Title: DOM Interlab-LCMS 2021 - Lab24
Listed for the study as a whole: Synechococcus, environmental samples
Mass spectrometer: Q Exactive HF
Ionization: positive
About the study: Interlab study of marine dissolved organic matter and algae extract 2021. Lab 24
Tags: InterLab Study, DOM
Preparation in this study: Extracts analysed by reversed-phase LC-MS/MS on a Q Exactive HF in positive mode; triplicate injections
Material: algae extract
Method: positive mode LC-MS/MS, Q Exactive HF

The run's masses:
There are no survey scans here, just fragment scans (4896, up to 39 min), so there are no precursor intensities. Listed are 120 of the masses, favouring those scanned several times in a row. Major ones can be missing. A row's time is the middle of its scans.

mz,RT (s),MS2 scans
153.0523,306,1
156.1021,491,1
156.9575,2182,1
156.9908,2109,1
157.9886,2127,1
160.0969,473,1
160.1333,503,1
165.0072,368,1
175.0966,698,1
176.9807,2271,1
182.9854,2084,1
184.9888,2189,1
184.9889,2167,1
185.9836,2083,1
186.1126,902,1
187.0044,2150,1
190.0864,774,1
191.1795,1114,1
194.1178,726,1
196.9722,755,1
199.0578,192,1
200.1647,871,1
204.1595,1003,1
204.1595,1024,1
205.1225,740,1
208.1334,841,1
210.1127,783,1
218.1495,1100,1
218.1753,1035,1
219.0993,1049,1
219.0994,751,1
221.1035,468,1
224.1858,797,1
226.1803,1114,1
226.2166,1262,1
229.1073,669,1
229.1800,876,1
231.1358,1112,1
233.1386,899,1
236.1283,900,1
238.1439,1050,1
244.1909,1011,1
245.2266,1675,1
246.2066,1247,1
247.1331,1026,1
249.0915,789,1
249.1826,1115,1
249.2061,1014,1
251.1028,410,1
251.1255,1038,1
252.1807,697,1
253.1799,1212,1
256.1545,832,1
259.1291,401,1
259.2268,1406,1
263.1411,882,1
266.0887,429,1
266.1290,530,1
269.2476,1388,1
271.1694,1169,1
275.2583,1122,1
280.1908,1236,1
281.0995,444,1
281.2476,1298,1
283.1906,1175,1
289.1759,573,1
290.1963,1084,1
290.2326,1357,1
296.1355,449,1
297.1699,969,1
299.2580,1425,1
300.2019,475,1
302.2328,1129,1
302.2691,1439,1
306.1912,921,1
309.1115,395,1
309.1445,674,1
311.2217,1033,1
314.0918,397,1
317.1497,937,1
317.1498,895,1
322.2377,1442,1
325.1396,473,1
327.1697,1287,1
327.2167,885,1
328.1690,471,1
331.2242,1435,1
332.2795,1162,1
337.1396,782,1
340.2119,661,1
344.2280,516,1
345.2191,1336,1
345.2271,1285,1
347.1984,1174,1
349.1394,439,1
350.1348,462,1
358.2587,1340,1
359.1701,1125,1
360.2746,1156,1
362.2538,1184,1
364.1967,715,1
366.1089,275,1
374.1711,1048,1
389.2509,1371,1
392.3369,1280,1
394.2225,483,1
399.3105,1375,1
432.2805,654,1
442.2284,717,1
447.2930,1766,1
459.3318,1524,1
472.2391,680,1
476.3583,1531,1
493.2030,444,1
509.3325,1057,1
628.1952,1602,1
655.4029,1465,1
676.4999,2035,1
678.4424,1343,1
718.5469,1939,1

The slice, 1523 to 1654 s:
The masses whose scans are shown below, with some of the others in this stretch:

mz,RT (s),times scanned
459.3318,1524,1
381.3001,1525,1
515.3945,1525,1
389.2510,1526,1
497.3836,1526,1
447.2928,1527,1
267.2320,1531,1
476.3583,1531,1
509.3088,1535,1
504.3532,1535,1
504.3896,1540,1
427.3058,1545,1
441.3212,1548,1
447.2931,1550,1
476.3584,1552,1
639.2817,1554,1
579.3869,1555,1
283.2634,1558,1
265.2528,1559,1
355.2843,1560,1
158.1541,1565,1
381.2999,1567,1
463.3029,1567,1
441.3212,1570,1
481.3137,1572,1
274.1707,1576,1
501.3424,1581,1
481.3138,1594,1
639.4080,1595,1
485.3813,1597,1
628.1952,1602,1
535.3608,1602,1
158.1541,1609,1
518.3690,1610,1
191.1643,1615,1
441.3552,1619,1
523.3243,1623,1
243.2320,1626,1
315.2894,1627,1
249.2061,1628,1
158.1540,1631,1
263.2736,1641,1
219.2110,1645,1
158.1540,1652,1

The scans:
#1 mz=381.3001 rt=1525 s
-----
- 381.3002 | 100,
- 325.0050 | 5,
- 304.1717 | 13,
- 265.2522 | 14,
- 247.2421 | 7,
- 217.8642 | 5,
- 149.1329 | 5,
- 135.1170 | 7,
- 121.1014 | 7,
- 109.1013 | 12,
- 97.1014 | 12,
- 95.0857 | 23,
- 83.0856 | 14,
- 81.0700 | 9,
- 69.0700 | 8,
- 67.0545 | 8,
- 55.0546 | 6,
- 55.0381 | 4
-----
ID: The ion is C23H41O4+. This scan alone may not settle the call. Confidence 0.97.
Annotated peaks: m/z 55.0546 C4H7+; m/z 67.0545 C5H7+; m/z 69.0700 C5H9+; m/z 81.0700 C6H9+; m/z 83.0856 C6H11+; m/z 95.0857 C7H11+; m/z 97.1014 C7H13+; m/z 109.1013 C8H13+; m/z 135.1170 C10H15+; m/z 149.1329 C11H17+; m/z 247.2421 C18H31+; m/z 265.2522 C18H33O+; m/z 381.3002 precursor

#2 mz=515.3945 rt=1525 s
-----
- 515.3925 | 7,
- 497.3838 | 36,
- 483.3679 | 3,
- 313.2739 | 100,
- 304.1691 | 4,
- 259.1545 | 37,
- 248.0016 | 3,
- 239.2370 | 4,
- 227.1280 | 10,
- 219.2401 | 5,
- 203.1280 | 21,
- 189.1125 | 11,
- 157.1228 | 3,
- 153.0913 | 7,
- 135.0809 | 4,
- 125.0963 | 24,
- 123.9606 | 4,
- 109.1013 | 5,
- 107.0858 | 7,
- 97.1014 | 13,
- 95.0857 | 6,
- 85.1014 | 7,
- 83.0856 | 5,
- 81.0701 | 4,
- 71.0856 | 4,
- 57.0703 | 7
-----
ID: Ion C29H55O7+, likely [M+H]+ of C29H54O7; structure open. Confidence 0.98. Likely class: Glycerolipids.
Annotated peaks: m/z 57.0703 C4H9+; m/z 71.0856 C5H11+; m/z 83.0856 C6H11+; m/z 85.1014 C6H13+; m/z 95.0857 C7H11+; m/z 97.1014 C7H13+; m/z 107.0858 C8H11+; m/z 109.1013 C8H13+; m/z 125.0963 C8H13O+; m/z 135.0809 C9H11O+; m/z 153.0913 C9H13O2+; m/z 189.1125 C9H17O4+; m/z 203.1280 C10H19O4+; m/z 227.1280 C12H19O4+; m/z 239.2370 C16H31O+; m/z 259.1545 C13H23O5+; m/z 313.2739 C19H37O3+; m/z 497.3838 C29H53O6+ loss of H2O; m/z 515.3925 precursor
Ranked candidates for C29H54O7 [M+H]+: 0.06 CCCCCCCCCCCCCCCC(=O)OCC(CO)OC(=O)CCCCCCCC(=O)OC (in silico); 0.05 CCCCCCCCCCCCCCCC(=O)OC(CO)COC(=O)CCCCCCCC(=O)OC (in silico); 0.89 none of these

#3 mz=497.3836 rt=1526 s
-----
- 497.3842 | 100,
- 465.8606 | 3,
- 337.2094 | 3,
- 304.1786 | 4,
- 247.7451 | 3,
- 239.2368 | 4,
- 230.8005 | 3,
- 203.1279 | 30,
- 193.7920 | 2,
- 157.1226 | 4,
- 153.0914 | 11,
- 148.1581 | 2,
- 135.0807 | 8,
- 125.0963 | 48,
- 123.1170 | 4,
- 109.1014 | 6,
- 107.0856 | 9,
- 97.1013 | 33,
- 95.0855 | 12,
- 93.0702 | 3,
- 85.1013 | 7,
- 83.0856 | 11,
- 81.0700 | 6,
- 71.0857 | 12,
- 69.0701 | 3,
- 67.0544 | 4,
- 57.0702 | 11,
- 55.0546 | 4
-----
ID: Comes out with scan 2, and together they fit one molecule, C29H54O7, as [M+H]+ there and [M+H-H2O]+ here. So this ion is probably C29H53O6+.
Annotated peaks: m/z 55.0546 C4H7+; m/z 57.0702 C4H9+; m/z 67.0544 C5H7+; m/z 69.0701 C5H9+; m/z 71.0857 C5H11+; m/z 81.0700 C6H9+; m/z 83.0856 C6H11+; m/z 85.1013 C6H13+; m/z 93.0702 C7H9+; m/z 95.0855 C7H11+; m/z 97.1013 C7H13+; m/z 107.0856 C8H11+; m/z 109.1014 C8H13+; m/z 123.1170 C9H15+; m/z 125.0963 C8H13O+; m/z 135.0807 C9H11O+; m/z 153.0914 C9H13O2+; m/z 157.1226 C9H17O2+; m/z 203.1279 C10H19O4+; m/z 239.2368 C16H31O+; m/z 497.3842 precursor

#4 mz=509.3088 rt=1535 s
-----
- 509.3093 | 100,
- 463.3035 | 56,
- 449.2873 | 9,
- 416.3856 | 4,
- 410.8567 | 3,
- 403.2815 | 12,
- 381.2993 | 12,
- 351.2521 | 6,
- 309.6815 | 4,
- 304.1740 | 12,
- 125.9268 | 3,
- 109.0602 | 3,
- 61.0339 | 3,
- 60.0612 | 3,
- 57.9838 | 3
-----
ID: Ion C26H46NaO8+, likely [M+Na]+ of C26H46O8; structure open. Confidence 0.95.
Annotated peaks: m/z 381.2993 C23H41O4+; m/z 403.2815 C23H40NaO4+; m/z 449.2873 C24H42NaO6+ loss of C2H4O2; m/z 463.3035 C25H44NaO6+ loss of CH2O2; m/z 509.3093 precursor

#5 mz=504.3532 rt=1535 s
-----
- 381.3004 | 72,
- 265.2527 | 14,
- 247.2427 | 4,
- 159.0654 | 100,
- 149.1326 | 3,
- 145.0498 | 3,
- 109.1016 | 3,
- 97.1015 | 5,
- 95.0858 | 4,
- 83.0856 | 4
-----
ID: Elutes with scan 4, and together they fit one molecule, C26H46O8, as [M+Na]+ there and [M+NH4]+ here. The ion is then C26H50NO8+.
Annotated peaks: m/z 95.0858 C7H11+; m/z 97.1015 C7H13+; m/z 159.0654 C7H11O4+; m/z 265.2527 C18H33O+; m/z 381.3004 C23H41O4+

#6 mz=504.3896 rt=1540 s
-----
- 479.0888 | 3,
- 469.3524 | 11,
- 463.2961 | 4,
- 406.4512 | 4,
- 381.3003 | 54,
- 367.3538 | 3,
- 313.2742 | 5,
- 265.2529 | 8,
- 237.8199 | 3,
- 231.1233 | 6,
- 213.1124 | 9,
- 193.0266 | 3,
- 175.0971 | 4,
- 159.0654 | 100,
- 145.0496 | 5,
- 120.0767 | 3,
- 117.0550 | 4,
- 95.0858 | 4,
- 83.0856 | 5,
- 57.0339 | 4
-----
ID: Ranked ion formulas (unconfirmed): C27H54NO7+, score 0.49. Neutral losses: H2O + NH3 to 469.3524. Low-mass fragments fit 159.0654 C7H11O4+, 145.0496 C6H9O4+, 83.0856 C6H11+.

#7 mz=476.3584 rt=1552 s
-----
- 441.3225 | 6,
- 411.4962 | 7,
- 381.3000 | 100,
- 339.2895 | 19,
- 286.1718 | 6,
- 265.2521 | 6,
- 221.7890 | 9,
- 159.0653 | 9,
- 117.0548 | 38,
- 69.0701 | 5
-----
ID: Ion C25H50NO7+, likely [M+NH4]+ of C25H46O7; structure open. Confidence 0.97.
Annotated peaks: m/z 69.0701 C5H9+; m/z 117.0548 C5H9O3+; m/z 159.0653 C7H11O4+; m/z 265.2521 C18H33O+; m/z 339.2895 C21H39O3+; m/z 381.3000 C23H41O4+; m/z 441.3225 C25H45O6+ loss of H2O + NH3
Ranked candidates for C25H46O7 [M+NH4]+: 0.09 CCCCCCCCCCCCCCCC(CC(=O)OC(CO)COC(C)=O)OC(C)=O; 0.91 none of these

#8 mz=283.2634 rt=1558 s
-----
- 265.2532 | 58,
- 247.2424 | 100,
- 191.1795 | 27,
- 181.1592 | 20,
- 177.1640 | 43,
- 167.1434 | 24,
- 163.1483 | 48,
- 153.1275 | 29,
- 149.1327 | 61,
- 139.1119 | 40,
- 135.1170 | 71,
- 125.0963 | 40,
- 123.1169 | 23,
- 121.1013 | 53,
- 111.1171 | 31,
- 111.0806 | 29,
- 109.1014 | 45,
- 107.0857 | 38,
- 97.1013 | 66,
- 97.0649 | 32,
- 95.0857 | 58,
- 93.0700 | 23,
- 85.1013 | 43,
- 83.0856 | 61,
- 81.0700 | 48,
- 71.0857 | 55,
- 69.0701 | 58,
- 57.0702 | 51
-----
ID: The ion is C18H35O2+. Confidence 1.00.
Annotated peaks: m/z 57.0702 C4H9+; m/z 69.0701 C5H9+; m/z 71.0857 C5H11+; m/z 81.0700 C6H9+; m/z 83.0856 C6H11+; m/z 85.1013 C6H13+; m/z 93.0700 C7H9+; m/z 95.0857 C7H11+; m/z 97.0649 C6H9O+; m/z 97.1013 C7H13+; m/z 107.0857 C8H11+; m/z 109.1014 C8H13+; m/z 111.0806 C7H11O+; m/z 111.1171 C8H15+; m/z 123.1169 C9H15+; m/z 125.0963 C8H13O+; m/z 135.1170 C10H15+; m/z 139.1119 C9H15O+; m/z 149.1327 C11H17+; m/z 153.1275 C10H17O+; m/z 167.1434 C11H19O+; m/z 181.1592 C12H21O+; m/z 247.2424 C18H31+ loss of 2 H2O; m/z 265.2532 C18H33O+ loss of H2O

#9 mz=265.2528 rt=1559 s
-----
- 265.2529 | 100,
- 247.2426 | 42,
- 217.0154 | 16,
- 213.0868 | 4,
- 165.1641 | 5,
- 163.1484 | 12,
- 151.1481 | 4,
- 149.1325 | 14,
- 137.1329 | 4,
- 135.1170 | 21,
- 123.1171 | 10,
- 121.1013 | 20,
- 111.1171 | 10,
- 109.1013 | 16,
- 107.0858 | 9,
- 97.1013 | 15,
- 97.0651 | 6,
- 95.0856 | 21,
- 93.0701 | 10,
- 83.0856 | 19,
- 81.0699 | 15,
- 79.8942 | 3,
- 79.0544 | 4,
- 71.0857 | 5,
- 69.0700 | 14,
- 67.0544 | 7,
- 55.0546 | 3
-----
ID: The ion is C18H33O+. Confidence 1.00. Likely class: Fatty Acyls.
Annotated peaks: m/z 55.0546 C4H7+; m/z 67.0544 C5H7+; m/z 69.0700 C5H9+; m/z 71.0857 C5H11+; m/z 79.0544 C6H7+; m/z 81.0699 C6H9+; m/z 83.0856 C6H11+; m/z 93.0701 C7H9+; m/z 95.0856 C7H11+; m/z 97.0651 C6H9O+; m/z 97.1013 C7H13+; m/z 107.0858 C8H11+; m/z 109.1013 C8H13+; m/z 111.1171 C8H15+; m/z 123.1171 C9H15+; m/z 135.1170 C10H15+; m/z 137.1329 C10H17+; m/z 149.1325 C11H17+; m/z 151.1481 C11H19+; m/z 163.1484 C12H19+; m/z 165.1641 C12H21+; m/z 247.2426 C18H31+ loss of H2O; m/z 265.2529 precursor

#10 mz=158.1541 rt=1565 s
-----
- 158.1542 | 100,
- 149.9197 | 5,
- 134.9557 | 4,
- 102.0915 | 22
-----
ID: Ion C9H20NO+, likely [M+H]+ of C9H19NO; structure open. Confidence 0.93.
Annotated peaks: m/z 102.0915 C5H12NO+ loss of C4H8; m/z 158.1542 precursor

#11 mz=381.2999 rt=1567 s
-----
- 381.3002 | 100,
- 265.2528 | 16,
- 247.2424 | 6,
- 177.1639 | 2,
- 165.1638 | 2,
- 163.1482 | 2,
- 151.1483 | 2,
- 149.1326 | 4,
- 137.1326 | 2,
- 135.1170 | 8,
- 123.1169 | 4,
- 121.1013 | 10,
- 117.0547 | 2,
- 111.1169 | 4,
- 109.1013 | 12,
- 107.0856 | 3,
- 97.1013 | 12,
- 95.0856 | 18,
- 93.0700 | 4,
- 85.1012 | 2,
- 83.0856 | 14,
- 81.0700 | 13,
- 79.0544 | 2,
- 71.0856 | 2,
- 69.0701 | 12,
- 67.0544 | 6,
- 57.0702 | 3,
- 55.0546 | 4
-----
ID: The ion is C23H41O4+. Confidence 1.00. Likely class: Glycerolipids.
Annotated peaks: m/z 55.0546 C4H7+; m/z 57.0702 C4H9+; m/z 67.0544 C5H7+; m/z 69.0701 C5H9+; m/z 71.0856 C5H11+; m/z 79.0544 C6H7+; m/z 81.0700 C6H9+; m/z 83.0856 C6H11+; m/z 85.1012 C6H13+; m/z 93.0700 C7H9+; m/z 95.0856 C7H11+; m/z 97.1013 C7H13+; m/z 107.0856 C8H11+; m/z 109.1013 C8H13+; m/z 111.1169 C8H15+; m/z 117.0547 C5H9O3+; m/z 123.1169 C9H15+; m/z 135.1170 C10H15+; m/z 137.1326 C10H17+; m/z 149.1326 C11H17+; m/z 151.1483 C11H19+; m/z 163.1482 C12H19+; m/z 165.1638 C12H21+; m/z 177.1639 C13H21+; m/z 247.2424 C18H31+; m/z 265.2528 C18H33O+; m/z 381.3002 precursor

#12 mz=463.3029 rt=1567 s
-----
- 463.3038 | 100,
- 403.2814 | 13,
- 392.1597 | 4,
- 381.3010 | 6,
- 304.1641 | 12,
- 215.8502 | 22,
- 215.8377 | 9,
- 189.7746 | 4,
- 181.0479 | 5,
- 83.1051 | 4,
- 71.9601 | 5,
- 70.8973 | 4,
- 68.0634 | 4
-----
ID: Ion formula probably C25H44NaO6+.

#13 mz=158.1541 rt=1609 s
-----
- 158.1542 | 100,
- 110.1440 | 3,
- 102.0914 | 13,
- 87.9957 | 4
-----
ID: Ion C9H20NO+, likely [M+H]+ of C9H19NO; structure open. Confidence 0.92.
Annotated peaks: m/z 102.0914 C5H12NO+ loss of C4H8; m/z 158.1542 precursor

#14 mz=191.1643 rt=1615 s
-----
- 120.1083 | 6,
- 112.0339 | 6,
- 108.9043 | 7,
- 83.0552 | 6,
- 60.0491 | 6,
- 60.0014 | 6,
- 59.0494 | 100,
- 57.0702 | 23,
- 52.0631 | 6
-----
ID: Ion C10H23O3+, likely [M+H]+ of C10H22O3; structure open. Confidence 0.95. Likely class: Organooxygen compounds.
Annotated peaks: m/z 57.0702 C4H9+; m/z 59.0494 C3H7O+
Ranked candidates for C10H22O3 [M+H]+: 0.19 1-(1-butoxypropan-2-yloxy)propan-2-ol, CCCCOCC(C)OCC(C)O; 0.03 2-(2-butoxypropoxy)propan-1-ol, CCCCOC(C)COC(C)CO; 0.78 none of these

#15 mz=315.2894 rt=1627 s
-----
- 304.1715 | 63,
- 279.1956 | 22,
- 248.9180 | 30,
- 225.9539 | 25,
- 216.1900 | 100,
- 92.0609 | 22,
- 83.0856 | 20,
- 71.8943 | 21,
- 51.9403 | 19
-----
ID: Ion formula probably C19H39O3+. Another ion of the same compound would help confirm this.

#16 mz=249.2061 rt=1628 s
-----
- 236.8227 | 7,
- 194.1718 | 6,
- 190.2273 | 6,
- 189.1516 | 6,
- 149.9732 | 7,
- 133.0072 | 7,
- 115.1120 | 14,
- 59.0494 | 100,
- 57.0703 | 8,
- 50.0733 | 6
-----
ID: Ranked ion formulas (unconfirmed): C13H29O4+, score 0.80. The first would be C13H28O4 as [M+H]+. Assuming C13H29O4+: assigned product ions: 115.1120 C7H15O+, 59.0494 C3H7O+, 57.0703 C4H9+.

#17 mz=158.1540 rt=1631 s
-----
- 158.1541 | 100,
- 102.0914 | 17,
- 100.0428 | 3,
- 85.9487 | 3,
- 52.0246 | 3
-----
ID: Ion C9H20NO+, likely [M+H]+ of C9H19NO; structure open. Confidence 0.94.
Annotated peaks: m/z 102.0914 C5H12NO+ loss of C4H8; m/z 158.1541 precursor

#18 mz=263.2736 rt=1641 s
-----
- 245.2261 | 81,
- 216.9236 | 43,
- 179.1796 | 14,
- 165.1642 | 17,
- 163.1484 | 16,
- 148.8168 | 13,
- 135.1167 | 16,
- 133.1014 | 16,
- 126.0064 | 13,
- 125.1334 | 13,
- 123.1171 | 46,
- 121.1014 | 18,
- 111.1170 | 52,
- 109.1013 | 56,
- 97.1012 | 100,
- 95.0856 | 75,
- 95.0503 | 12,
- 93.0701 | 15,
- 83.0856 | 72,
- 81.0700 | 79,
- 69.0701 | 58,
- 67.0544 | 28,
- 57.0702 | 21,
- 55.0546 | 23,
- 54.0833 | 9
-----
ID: The ion is C19H35+. Confidence 1.00.
Annotated peaks: m/z 55.0546 C4H7+; m/z 57.0702 C4H9+; m/z 67.0544 C5H7+; m/z 69.0701 C5H9+; m/z 81.0700 C6H9+; m/z 83.0856 C6H11+; m/z 93.0701 C7H9+; m/z 95.0856 C7H11+; m/z 97.1012 C7H13+; m/z 109.1013 C8H13+; m/z 111.1170 C8H15+; m/z 123.1171 C9H15+; m/z 125.1334 C9H17+; m/z 135.1167 C10H15+; m/z 163.1484 C12H19+; m/z 165.1642 C12H21+ loss of C7H14; m/z 179.1796 C13H23+ loss of C6H12

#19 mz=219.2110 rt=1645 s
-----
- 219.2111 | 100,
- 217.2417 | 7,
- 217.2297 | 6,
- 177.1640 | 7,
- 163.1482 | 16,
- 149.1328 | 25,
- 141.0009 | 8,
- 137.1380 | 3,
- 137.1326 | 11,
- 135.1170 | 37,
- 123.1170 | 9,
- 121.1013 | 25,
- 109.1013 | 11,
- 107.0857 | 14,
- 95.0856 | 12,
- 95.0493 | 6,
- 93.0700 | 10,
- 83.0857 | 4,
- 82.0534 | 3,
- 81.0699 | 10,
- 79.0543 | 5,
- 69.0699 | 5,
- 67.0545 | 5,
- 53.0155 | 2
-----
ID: The ion is C16H27+. Confidence 1.00.
Annotated peaks: m/z 67.0545 C5H7+; m/z 69.0699 C5H9+; m/z 79.0543 C6H7+; m/z 81.0699 C6H9+; m/z 83.0857 C6H11+; m/z 93.0700 C7H9+; m/z 95.0856 C7H11+; m/z 107.0857 C8H11+; m/z 109.1013 C8H13+; m/z 123.1170 C9H15+ loss of C7H12; m/z 135.1170 C10H15+ loss of C6H12; m/z 137.1326 C10H17+ loss of C6H10; m/z 149.1328 C11H17+ loss of C5H10; m/z 163.1482 C12H19+ loss of C4H8; m/z 177.1640 C13H21+ loss of C3H6; m/z 219.2111 precursor

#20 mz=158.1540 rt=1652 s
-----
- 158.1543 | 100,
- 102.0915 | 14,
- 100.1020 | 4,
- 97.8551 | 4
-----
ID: Ion C9H20NO+, likely [M+H]+ of C9H19NO; structure open. Confidence 0.92.
Annotated peaks: m/z 102.0915 C5H12NO+ loss of C4H8; m/z 158.1543 precursor

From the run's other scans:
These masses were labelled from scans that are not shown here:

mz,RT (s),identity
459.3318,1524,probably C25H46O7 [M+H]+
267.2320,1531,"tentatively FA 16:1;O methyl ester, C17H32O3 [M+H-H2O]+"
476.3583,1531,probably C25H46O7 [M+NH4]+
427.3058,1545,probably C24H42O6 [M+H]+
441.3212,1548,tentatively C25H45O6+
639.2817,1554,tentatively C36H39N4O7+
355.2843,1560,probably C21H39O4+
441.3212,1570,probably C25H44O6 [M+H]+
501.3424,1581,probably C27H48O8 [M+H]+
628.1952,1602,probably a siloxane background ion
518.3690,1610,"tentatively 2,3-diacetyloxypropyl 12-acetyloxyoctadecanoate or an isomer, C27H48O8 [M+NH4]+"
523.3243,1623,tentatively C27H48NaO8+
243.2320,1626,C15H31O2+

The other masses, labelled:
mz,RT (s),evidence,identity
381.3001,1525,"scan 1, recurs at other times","probably C23H41O4+ (perhaps background, or a peak's tail)"
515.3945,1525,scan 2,probably C29H54O7 [M+H]+
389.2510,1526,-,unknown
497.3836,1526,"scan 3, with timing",probably [M+H-H2O]+ of the molecule that gives 515.3945 (C29H54O7)
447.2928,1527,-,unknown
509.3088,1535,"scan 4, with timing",probably [M+Na]+ of the molecule that gives 504.3532 (C26H46O8)
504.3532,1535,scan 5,probably C26H46O8 [M+NH4]+
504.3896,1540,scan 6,unknown
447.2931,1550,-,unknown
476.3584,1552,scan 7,probably C25H46O7 [M+NH4]+
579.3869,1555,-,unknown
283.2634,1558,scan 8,C18H35O2+
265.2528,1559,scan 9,C18H33O+
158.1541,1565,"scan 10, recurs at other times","probably C9H19NO [M+H]+ (perhaps background, or a peak's tail)"
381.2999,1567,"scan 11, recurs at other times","C23H41O4+ (perhaps background, or a peak's tail)"
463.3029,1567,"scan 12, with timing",probably [M+Na]+ of the molecule that gives 441.3212 (C25H44O6)
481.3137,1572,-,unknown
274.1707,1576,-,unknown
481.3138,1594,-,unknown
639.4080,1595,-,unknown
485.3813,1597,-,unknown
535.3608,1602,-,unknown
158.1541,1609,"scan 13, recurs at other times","probably C9H19NO [M+H]+ (perhaps background, or a peak's tail)"
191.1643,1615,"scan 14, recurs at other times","probably C10H22O3 [M+H]+ (perhaps background, or a peak's tail)"
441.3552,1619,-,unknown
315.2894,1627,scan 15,tentatively C19H39O3+
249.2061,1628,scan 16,unknown
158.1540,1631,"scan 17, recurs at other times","probably C9H19NO [M+H]+ (perhaps background, or a peak's tail)"
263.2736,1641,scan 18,C19H35+
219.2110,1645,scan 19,C16H27+
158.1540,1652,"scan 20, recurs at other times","probably C9H19NO [M+H]+ (perhaps background, or a peak's tail)"

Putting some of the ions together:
- At 1525 s, 2 masses probably come from one molecule, C29H54O7: 515.3945 [M+H]+ and 497.3836 [M+H-H2O]+.
- At 1535 s, 2 masses probably come from one molecule, C26H46O8: 504.3532 [M+NH4]+ and 509.3088 [M+Na]+.
- At 1570 s, 2 masses probably come from one molecule, C25H44O6: 441.3212 [M+H]+ and 463.3029 [M+Na]+.